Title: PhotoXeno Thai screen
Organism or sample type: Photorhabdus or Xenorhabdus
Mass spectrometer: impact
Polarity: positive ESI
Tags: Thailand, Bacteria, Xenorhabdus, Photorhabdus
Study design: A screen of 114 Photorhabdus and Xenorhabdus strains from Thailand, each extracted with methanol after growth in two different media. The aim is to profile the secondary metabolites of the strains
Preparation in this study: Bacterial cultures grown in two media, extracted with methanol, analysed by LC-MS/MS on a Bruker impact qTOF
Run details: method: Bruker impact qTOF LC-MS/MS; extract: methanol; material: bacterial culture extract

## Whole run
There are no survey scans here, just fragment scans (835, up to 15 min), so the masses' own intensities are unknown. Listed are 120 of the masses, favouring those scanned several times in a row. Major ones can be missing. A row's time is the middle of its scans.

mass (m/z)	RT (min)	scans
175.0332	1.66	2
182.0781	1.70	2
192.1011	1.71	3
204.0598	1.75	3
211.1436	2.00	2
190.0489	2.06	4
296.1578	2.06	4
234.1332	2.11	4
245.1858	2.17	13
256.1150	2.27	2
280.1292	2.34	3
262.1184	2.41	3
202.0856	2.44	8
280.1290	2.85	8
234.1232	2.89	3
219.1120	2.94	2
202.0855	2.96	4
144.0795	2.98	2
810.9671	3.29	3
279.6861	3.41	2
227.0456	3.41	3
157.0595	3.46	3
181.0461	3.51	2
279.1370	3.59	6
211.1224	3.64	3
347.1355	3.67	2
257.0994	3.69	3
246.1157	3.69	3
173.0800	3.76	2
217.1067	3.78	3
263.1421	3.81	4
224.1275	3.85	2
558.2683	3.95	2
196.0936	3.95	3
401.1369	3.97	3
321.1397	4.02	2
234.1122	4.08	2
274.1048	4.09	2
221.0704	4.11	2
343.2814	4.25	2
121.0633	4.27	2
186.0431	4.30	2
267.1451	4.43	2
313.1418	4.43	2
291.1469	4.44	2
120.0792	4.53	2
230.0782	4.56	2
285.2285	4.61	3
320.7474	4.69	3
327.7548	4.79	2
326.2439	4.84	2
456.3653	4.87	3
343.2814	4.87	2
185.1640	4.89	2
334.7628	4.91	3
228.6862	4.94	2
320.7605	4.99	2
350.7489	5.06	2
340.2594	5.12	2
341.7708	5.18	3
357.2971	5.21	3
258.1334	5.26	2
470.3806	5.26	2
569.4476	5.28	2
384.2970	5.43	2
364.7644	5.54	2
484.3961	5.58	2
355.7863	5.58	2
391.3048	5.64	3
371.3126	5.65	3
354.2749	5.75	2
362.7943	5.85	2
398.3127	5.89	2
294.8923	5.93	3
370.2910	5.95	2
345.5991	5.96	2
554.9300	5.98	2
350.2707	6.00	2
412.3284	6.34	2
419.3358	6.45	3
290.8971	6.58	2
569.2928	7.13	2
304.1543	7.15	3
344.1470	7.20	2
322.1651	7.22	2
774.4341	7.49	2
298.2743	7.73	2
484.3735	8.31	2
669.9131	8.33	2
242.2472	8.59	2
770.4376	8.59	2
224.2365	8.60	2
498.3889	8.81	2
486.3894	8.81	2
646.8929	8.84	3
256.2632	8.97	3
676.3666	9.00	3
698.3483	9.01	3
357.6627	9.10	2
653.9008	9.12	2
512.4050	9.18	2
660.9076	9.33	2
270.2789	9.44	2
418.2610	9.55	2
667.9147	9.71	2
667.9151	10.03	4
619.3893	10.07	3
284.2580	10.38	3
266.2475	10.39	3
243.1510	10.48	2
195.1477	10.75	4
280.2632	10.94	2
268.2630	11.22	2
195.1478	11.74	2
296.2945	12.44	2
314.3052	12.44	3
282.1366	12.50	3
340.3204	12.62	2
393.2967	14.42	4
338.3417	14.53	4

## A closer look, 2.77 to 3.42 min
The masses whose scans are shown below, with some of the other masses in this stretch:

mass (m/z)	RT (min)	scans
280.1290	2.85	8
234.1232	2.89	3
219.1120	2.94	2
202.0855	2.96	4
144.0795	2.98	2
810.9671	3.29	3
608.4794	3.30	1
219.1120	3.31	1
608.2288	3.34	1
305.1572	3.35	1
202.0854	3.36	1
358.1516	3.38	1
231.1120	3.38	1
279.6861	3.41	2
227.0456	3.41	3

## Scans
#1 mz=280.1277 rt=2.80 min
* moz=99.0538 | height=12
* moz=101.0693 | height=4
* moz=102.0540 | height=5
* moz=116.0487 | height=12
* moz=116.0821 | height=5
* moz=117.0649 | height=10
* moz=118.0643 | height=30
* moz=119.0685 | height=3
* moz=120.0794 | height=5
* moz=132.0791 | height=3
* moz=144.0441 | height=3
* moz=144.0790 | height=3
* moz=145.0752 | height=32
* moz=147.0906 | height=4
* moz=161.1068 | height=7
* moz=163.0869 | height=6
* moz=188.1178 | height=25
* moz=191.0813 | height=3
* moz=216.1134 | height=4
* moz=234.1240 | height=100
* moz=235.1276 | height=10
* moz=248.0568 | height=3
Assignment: Ion C13H18N3O4+; neutral C13H17N3O4, RDBE 7; structure open.
Annotated peaks: 234.1240 C12H16N3O2+ loss of CH2O2; 188.1178 C11H14N3+ loss of C2H4O4; 163.0869 C9H11N2O+; 161.1068 C10H13N2+; 147.0906 C9H11N2+; 145.0752 C9H9N2+; 120.0794 C8H10N+; 118.0643 C8H8N+; 117.0649 C4H9N2O2+; 116.0821 C4H10N3O+; 116.0487 C8H6N+; 102.0540 C4H8NO2+; 99.0538 C4H7N2O+

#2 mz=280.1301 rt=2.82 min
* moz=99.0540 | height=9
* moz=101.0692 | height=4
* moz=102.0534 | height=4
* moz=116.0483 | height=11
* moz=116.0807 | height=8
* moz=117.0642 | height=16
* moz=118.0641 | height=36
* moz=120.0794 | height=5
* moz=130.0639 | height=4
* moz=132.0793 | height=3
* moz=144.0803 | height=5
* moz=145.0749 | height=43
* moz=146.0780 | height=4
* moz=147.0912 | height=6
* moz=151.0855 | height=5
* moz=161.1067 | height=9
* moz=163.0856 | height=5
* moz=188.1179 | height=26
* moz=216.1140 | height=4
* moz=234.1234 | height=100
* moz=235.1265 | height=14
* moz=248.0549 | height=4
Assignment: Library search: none. Candidate ion formulas, none certain: C11H23NO5P+, score 0.23; C10H22N3O4S+, score 0.12; C13H18N3O4+, score 0.10. Neutral losses: CH2O2 to 234.1234.

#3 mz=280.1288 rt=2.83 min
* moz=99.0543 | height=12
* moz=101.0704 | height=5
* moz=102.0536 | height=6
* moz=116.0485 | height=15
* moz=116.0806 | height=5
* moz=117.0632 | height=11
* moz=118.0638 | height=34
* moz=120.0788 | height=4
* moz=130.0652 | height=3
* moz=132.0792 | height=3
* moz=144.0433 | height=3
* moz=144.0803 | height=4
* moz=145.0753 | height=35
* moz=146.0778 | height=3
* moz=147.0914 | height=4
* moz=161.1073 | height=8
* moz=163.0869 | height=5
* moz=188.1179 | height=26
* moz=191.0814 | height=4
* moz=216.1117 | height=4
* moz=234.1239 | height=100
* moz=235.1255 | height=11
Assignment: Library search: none. Candidate ion formulas, none certain: C13H18N3O4+, score 0.57. Top candidate: [M+H]+ of C13H17N3O4. Under C13H18N3O4+: fragments: 234.1239 C12H16N3O2+, 188.1179 C11H14N3+, 163.0869 C9H11N2O+, 161.1073 C10H13N2+, 147.0914 C9H11N2+, 145.0753 C9H9N2+, 144.0803 C10H10N+, 120.0788 C8H10N+, 118.0638 C8H8N+, 116.0806 C4H10N3O+, 116.0485 C8H6N+, 102.0536 C4H8NO2+, 101.0704 C4H9N2O+, 99.0543 C4H7N2O+. Neutral losses: CH2O2 to 234.1239.

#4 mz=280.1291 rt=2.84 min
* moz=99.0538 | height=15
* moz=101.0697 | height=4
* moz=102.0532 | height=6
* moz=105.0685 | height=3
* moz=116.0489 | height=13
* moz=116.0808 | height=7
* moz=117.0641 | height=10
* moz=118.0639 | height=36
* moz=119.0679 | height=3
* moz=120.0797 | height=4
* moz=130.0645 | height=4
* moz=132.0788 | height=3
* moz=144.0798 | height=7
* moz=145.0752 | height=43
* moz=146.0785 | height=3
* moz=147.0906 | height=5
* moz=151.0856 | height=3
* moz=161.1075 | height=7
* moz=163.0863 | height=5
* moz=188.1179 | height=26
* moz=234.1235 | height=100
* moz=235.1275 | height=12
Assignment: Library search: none. Candidate ion formulas, none certain: C13H18N3O4+, score 0.48; C11H23NO5P+, score 0.24. Neutral losses: CH2O2 to 234.1235. Low-mass fragments fit 102.0532 C4H8NO2+.

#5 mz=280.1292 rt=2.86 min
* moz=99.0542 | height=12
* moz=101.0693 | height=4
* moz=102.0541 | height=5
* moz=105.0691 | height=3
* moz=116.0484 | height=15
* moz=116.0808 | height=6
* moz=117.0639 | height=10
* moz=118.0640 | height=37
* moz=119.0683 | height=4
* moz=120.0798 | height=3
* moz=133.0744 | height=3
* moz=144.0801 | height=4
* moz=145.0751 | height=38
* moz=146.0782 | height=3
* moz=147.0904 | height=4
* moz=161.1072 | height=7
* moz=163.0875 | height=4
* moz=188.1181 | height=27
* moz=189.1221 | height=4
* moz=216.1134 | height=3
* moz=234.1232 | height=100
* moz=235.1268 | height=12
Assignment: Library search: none. Candidate ion formulas, none certain: C13H18N3O4+, score 0.23. Neutral losses: CH2O2 to 234.1232. Low-mass fragments fit 117.0639 C4H9N2O2+.

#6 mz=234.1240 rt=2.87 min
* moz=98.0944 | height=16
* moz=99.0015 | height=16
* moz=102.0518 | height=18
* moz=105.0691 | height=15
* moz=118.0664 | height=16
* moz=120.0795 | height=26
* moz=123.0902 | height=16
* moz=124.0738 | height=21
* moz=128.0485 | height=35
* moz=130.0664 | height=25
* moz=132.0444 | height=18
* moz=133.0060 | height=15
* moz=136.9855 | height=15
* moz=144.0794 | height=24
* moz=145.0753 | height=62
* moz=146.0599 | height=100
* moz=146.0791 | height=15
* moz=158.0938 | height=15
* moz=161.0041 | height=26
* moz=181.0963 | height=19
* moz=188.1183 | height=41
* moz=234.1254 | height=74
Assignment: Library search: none. Candidate ion formulas, none certain: C12H16N3O2+, score 0.16. Neutral losses: CH2O2 to 188.1183. Low-mass fragments fit 98.0944 C6H12N+.

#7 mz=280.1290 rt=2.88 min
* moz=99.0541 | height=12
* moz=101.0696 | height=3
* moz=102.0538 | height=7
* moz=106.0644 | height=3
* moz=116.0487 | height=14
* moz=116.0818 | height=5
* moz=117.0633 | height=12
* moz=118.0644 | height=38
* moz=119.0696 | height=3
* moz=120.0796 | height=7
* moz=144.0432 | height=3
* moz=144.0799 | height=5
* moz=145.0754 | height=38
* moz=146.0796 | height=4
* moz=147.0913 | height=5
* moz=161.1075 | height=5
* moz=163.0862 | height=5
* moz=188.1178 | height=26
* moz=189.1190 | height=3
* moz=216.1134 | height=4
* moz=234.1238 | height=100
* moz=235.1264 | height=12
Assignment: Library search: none. Candidate ion formulas, none certain: C13H18N3O4+, score 0.37. Neutral losses: CH2O2 to 234.1238. Low-mass fragments fit 117.0633 C4H9N2O2+, 102.0538 C4H8NO2+.

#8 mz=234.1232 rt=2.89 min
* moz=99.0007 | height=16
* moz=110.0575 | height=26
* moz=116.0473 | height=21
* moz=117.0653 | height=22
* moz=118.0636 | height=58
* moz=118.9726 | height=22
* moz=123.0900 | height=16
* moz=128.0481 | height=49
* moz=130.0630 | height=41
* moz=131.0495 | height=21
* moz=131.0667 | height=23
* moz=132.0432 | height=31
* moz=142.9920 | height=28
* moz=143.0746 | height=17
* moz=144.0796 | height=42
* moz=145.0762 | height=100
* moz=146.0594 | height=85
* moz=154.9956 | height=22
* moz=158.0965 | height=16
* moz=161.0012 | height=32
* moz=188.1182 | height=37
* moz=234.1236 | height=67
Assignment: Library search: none. Candidate ion formulas, none certain: C12H16N3O2+, score 0.75. Top candidate: [M+H]+ of C12H15N3O2. Under C12H16N3O2+: assigned ions: 188.1182 C11H14N3+, 158.0965 C11H12N+, 146.0594 C9H8NO+, 145.0762 C9H9N2+, 144.0796 C10H10N+, 132.0432 C8H6NO+, 131.0495 C9H7O+, 130.0630 C9H8N+, 128.0481 C9H6N+, 123.0900 C7H11N2+, 118.0636 C8H8N+, 117.0653 C4H9N2O2+, 116.0473 C8H6N+, 110.0575 C6H8NO+. Neutral losses: CH2O2 to 188.1182.

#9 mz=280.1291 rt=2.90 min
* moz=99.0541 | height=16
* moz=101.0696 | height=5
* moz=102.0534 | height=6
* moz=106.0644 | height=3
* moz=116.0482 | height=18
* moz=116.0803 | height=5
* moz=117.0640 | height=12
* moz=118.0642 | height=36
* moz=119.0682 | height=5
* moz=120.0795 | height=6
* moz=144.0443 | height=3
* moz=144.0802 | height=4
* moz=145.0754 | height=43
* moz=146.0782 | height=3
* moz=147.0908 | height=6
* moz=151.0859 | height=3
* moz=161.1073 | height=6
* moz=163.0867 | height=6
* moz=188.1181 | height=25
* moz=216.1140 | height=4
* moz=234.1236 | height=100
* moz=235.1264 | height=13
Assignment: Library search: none. Candidate ion formulas, none certain: C11H23NO5P+, score 0.59; C13H18N3O4+, score 0.38. Top candidate: [M+H]+ of C11H22NO5P. Under C11H23NO5P+: assigned product ions: 234.1236 C10H21NO3P+, 120.0795 C8H10N+, 118.0642 C8H8N+, 116.0482 C8H6N+, 102.0534 C4H8NO2+. Neutral losses: CH2O2 to 234.1236.

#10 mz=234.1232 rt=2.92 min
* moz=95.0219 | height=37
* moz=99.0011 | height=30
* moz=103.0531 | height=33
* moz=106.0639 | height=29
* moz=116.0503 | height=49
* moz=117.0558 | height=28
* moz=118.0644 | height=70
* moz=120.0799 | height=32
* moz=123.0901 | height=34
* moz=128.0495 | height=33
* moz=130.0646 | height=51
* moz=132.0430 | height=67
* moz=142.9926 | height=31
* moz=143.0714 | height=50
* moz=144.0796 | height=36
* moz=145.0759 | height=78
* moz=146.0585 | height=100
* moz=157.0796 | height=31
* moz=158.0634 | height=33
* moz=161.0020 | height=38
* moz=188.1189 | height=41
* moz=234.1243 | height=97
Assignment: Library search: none. Candidate ion formulas, none certain: C12H16N3O2+, score 0.70. Top candidate: [M+H]+ of C12H15N3O2. Under C12H16N3O2+: peaks explained: 188.1189 C11H14N3+, 146.0585 C9H8NO+, 145.0759 C9H9N2+, 144.0796 C10H10N+, 132.0430 C8H6NO+, 130.0646 C9H8N+, 128.0495 C9H6N+, 123.0901 C7H11N2+, 120.0799 C8H10N+, 118.0644 C8H8N+, 116.0503 C8H6N+, 106.0639 C7H8N+, 103.0531 C8H7+, 95.0219 C4H3N2O+. Neutral losses: CH2O2 to 188.1189.

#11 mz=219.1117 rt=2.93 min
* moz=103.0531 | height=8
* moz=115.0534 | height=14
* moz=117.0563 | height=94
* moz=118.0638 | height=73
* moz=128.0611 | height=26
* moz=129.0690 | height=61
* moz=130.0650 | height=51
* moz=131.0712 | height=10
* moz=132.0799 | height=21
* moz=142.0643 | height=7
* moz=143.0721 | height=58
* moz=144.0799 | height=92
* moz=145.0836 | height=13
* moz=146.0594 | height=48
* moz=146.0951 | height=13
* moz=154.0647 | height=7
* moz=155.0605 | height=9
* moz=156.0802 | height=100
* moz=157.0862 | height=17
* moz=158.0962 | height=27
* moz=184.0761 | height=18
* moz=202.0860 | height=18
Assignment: Likely formula C12H14N2O2 ([M+H]+, ion C12H15N2O2+). Class: Indoles and derivatives.
Annotated peaks: 202.0860 C12H12NO2+ loss of NH3; 184.0761 C12H10NO+ loss of H2O + NH3; 158.0962 C11H12N+ loss of CH3NO2; 156.0802 C11H10N+ loss of CH5NO2; 155.0605 C10H7N2+; 154.0647 C11H8N+; 146.0951 C10H12N+ loss of C2H3NO2; 146.0594 C9H8NO+ loss of C3H7NO; 144.0799 C10H10N+ loss of C2H5NO2; 142.0643 C10H8N+ loss of C2H7NO2; 132.0799 C9H10N+ loss of C3H5NO2; 130.0650 C9H8N+ loss of C3H7NO2; 129.0690 C10H9+ loss of C2H6N2O2; 118.0638 C8H8N+; 115.0534 C9H7+; 103.0531 C8H7+

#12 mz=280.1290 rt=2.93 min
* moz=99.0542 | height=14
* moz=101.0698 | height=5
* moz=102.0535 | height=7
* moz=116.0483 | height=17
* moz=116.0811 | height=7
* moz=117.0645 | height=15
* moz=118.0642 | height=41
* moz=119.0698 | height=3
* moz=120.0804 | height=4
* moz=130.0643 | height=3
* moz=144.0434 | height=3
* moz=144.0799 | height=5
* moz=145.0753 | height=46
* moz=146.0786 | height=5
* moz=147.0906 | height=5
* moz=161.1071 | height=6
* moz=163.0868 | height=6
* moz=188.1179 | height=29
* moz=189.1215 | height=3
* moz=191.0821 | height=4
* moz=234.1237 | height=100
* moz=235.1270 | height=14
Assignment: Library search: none. Candidate ion formulas, none certain: C13H18N3O4+, score 0.38. Neutral losses: CH2O2 to 234.1237. Low-mass fragments fit 102.0535 C4H8NO2+, 101.0698 C4H9N2O+.

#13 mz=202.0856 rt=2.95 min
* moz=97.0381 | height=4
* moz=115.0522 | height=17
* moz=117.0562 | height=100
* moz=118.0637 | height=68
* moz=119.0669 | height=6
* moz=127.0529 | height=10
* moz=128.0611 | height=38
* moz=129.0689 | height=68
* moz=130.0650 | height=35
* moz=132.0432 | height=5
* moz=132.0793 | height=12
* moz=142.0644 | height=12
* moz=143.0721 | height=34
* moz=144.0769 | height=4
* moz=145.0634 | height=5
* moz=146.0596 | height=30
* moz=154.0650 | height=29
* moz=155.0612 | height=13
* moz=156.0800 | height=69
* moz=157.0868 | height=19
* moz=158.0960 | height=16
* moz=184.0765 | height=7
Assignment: Appears at about the same time as scan 11, and the two masses fit one molecule, C12H14N2O2, as [M+H]+ there and [M+H-NH3]+ here. The ion is then C12H12NO2+.
Annotated peaks: 184.0765 C12H10NO+ loss of H2O; 158.0960 C11H12N+ loss of CO2; 156.0800 C11H10N+ loss of CH2O2; 154.0650 C11H8N+ loss of CH4O2; 146.0596 C9H8NO+ loss of C3H4O; 145.0634 C10H9O+ loss of C2H3NO; 142.0644 C10H8N+ loss of C2H4O2; 132.0793 C9H10N+ loss of C3H2O2; 132.0432 C8H6NO+ loss of C4H6O; 130.0650 C9H8N+ loss of C3H4O2; 129.0689 C10H9+ loss of C2H3NO2; 127.0529 C10H7+ loss of C2H5NO2; 118.0637 C8H8N+ loss of C4H4O2; 115.0522 C9H7+ loss of C3H5NO2

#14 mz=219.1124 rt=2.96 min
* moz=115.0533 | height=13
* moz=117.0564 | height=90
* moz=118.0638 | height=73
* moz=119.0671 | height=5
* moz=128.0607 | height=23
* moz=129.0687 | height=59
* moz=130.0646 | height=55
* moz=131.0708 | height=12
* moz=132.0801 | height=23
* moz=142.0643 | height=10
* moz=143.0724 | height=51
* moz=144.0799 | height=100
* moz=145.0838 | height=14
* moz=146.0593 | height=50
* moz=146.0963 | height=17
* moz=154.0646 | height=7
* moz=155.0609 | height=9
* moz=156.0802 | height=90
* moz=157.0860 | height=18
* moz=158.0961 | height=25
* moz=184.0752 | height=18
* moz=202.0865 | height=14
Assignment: Likely formula C12H14N2O2 ([M+H]+, ion C12H15N2O2+). Class: Indoles and derivatives.
Annotated peaks: 202.0865 C12H12NO2+ loss of NH3; 184.0752 C12H10NO+ loss of H2O + NH3; 158.0961 C11H12N+ loss of CH3NO2; 156.0802 C11H10N+ loss of CH5NO2; 155.0609 C10H7N2+; 154.0646 C11H8N+; 146.0963 C10H12N+ loss of C2H3NO2; 146.0593 C9H8NO+ loss of C3H7NO; 144.0799 C10H10N+ loss of C2H5NO2; 142.0643 C10H8N+ loss of C2H7NO2; 132.0801 C9H10N+ loss of C3H5NO2; 130.0646 C9H8N+ loss of C3H7NO2; 129.0687 C10H9+ loss of C2H6N2O2; 118.0638 C8H8N+; 115.0533 C9H7+

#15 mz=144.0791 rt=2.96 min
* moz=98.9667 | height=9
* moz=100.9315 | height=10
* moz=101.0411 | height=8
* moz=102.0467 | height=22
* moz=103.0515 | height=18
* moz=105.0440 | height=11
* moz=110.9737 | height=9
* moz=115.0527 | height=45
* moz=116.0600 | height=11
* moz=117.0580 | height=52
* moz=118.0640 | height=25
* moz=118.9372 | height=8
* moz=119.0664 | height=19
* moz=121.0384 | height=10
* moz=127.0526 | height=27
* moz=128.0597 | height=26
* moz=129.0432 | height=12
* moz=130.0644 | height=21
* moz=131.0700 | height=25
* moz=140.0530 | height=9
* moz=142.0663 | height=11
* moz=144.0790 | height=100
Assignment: Ion formula C10H10N+; adduct and structure open.
Annotated peaks: 144.0790 precursor; 130.0644 C9H8N+ loss of CH2; 127.0526 C10H7+ loss of NH3; 115.0527 C9H7+ loss of CH3N

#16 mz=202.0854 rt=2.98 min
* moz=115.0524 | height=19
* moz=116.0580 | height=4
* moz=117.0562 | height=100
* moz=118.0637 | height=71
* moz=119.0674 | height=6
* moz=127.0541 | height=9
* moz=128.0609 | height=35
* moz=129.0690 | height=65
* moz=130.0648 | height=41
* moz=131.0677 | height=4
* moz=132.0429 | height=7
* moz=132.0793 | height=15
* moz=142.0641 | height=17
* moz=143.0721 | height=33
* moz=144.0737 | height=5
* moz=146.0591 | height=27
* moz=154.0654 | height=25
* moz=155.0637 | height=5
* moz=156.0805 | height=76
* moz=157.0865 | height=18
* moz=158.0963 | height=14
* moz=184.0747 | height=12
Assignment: Appears at about the same time as scan 11, and the two masses fit one molecule, C12H14N2O2, as [M+H]+ there and [M+H-NH3]+ here. So this ion is probably C12H12NO2+.
Annotated peaks: 184.0747 C12H10NO+ loss of H2O; 158.0963 C11H12N+ loss of CO2; 156.0805 C11H10N+ loss of CH2O2; 154.0654 C11H8N+ loss of CH4O2; 146.0591 C9H8NO+ loss of C3H4O; 142.0641 C10H8N+ loss of C2H4O2; 132.0793 C9H10N+ loss of C3H2O2; 132.0429 C8H6NO+ loss of C4H6O; 130.0648 C9H8N+ loss of C3H4O2; 129.0690 C10H9+ loss of C2H3NO2; 127.0541 C10H7+ loss of C2H5NO2; 118.0637 C8H8N+ loss of C4H4O2; 115.0524 C9H7+ loss of C3H5NO2

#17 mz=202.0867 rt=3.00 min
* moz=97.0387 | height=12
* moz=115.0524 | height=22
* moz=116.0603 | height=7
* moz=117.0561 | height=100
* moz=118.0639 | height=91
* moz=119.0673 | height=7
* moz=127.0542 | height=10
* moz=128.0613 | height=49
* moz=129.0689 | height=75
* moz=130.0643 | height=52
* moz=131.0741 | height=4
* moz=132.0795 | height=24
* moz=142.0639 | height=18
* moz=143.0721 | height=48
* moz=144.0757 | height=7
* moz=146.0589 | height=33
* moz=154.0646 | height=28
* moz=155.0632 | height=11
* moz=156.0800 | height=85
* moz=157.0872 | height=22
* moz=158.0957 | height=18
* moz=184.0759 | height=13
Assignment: Appears at about the same time as scan 11, and together they fit one molecule, C12H14N2O2, as [M+H]+ there and [M+H-NH3]+ here. That would make the ion C12H12NO2+.
Candidates for C12H11NO2 [M+H]+, with the chance of each: 3-(1H-indol-3-yl)-2-methylprop-2-enoic acid, CC(=Cc1c[nH]c2ccccc12)C(=O)O, p=0.16; 3-methyl-4,9-dihydro-3H-pyrano[3,4-b]indol-1-one, CC1Cc2c([nH]c3ccccc23)C(=O)O1, p=0.04; something else, p=0.80
Annotated peaks: 184.0759 C12H10NO+ loss of H2O; 158.0957 C11H12N+ loss of CO2; 156.0800 C11H10N+ loss of CH2O2; 154.0646 C11H8N+ loss of CH4O2; 146.0589 C9H8NO+ loss of C3H4O; 142.0639 C10H8N+ loss of C2H4O2; 132.0795 C9H10N+ loss of C3H2O2; 130.0643 C9H8N+ loss of C3H4O2; 129.0689 C10H9+ loss of C2H3NO2; 127.0542 C10H7+ loss of C2H5NO2; 118.0639 C8H8N+ loss of C4H4O2; 115.0524 C9H7+ loss of C3H5NO2

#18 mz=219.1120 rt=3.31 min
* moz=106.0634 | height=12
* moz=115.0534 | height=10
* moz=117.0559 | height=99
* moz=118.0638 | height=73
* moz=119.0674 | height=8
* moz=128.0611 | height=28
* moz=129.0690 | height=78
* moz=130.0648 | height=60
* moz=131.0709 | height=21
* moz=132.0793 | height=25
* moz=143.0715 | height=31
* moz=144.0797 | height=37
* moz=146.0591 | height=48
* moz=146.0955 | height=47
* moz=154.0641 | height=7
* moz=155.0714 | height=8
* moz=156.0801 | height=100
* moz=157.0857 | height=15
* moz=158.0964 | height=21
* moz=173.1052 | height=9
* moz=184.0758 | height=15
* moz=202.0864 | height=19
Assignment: Likely formula C12H14N2O2 ([M+H]+, ion C12H15N2O2+). Class: Indoles and derivatives.
Annotated peaks: 202.0864 C12H12NO2+ loss of NH3; 184.0758 C12H10NO+ loss of H2O + NH3; 173.1052 C11H13N2+ loss of CH2O2; 158.0964 C11H12N+ loss of CH3NO2; 156.0801 C11H10N+ loss of CH5NO2; 154.0641 C11H8N+; 146.0955 C10H12N+ loss of C2H3NO2; 146.0591 C9H8NO+ loss of C3H7NO; 144.0797 C10H10N+ loss of C2H5NO2; 132.0793 C9H10N+ loss of C3H5NO2; 130.0648 C9H8N+ loss of C3H7NO2; 129.0690 C10H9+ loss of C2H6N2O2; 118.0638 C8H8N+; 115.0534 C9H7+; 106.0634 C7H8N+

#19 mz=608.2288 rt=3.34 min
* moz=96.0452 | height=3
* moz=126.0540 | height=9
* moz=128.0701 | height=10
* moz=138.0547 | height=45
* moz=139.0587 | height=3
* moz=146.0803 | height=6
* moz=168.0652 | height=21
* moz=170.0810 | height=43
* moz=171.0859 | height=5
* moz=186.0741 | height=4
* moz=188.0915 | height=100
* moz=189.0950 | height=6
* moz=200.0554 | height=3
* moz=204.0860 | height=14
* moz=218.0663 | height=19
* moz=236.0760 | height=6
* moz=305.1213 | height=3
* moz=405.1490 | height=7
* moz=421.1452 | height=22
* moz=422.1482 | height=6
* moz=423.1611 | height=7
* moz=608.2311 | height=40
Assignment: Ion formula C24H38N3O15+; adduct and structure open. Class: Organooxygen compounds.
Annotated peaks: 608.2311 precursor; 405.1490 C16H25N2O10+; 236.0760 C8H14NO7+; 218.0663 C8H12NO6+; 204.0860 C8H14NO5+; 188.0915 C8H14NO4+; 186.0741 C8H12NO4+; 170.0810 C8H12NO3+; 168.0652 C8H10NO3+; 146.0803 C6H12NO3+; 138.0547 C7H8NO2+; 128.0701 C6H10NO2+; 126.0540 C6H8NO2+

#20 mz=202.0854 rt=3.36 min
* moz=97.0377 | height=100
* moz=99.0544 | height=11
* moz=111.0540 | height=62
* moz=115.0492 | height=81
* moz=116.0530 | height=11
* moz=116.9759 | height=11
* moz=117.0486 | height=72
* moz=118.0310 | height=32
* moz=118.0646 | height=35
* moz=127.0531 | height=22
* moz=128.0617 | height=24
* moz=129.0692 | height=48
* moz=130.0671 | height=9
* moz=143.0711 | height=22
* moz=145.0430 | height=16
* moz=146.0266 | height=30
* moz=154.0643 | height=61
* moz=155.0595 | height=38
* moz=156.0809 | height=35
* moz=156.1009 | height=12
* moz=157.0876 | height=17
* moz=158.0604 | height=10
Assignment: Appears at about the same time as scan 18, and together they fit one molecule, C12H14N2O2, as [M+H]+ there and [M+H-NH3]+ here. The ion is then C12H12NO2+.

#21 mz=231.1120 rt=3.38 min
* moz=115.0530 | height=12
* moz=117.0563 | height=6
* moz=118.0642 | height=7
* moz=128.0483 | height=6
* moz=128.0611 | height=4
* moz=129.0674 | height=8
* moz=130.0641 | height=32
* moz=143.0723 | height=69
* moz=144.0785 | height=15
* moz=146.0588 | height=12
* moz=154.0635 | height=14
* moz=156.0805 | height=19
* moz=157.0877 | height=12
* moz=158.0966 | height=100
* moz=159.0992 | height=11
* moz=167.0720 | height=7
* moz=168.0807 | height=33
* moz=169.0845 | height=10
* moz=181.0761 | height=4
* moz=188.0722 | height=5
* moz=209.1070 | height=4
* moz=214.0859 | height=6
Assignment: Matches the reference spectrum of Tetrahydroharman-3-carboxylic acid. Formula C13H14N2O2, ion [M+H]+, structure CC1NC(C(=O)O)Cc2c1[nH]c1ccccc21. Belongs to Alkaloids and derivatives / Harmala alkaloids.
Annotated peaks: 168.0807 C12H10N+ loss of CH5NO2; 158.0966 C11H12N+ loss of C2H3NO2; 156.0805 C11H10N+ loss of C2H5NO2; 154.0635 C11H8N+ loss of C2H7NO2; 146.0588 C9H8NO+ loss of C4H7NO; 130.0641 C9H8N+ indolylmethyl (quinolinium); 129.0674 C10H9+; 128.0483 C9H6N+; 118.0642 C8H8N+; 115.0530 C9H7+

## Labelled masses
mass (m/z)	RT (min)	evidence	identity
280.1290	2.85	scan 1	C13H18N3O4+
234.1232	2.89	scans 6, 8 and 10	unknown
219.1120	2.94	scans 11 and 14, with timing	probably [M+NH4]+ of the molecule that gives 202.0855 (C12H11NO2)
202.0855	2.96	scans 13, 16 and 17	probably C12H11NO2 [M+H]+
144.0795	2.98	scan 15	C10H10N+
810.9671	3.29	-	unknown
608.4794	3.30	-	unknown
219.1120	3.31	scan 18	probably C12H14N2O2 [M+H]+
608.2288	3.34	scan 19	C24H38N3O15+
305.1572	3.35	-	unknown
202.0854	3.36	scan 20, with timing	probably [M+H-NH3]+ of the molecule that gives 219.1120 (C12H14N2O2)
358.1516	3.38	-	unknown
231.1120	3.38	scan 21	putatively Tetrahydroharman-3-carboxylic acid, C13H14N2O2 [M+H]+
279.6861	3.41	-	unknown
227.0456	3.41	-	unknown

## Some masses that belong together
- At 2.96 min, 2 masses probably come from one molecule, C12H11NO2: 202.0855 [M+H]+ and 219.1120 [M+NH4]+.
- At 3.31 min, 2 masses probably come from one molecule, C12H14N2O2: 219.1120 [M+H]+ and 202.0854 [M+H-NH3]+.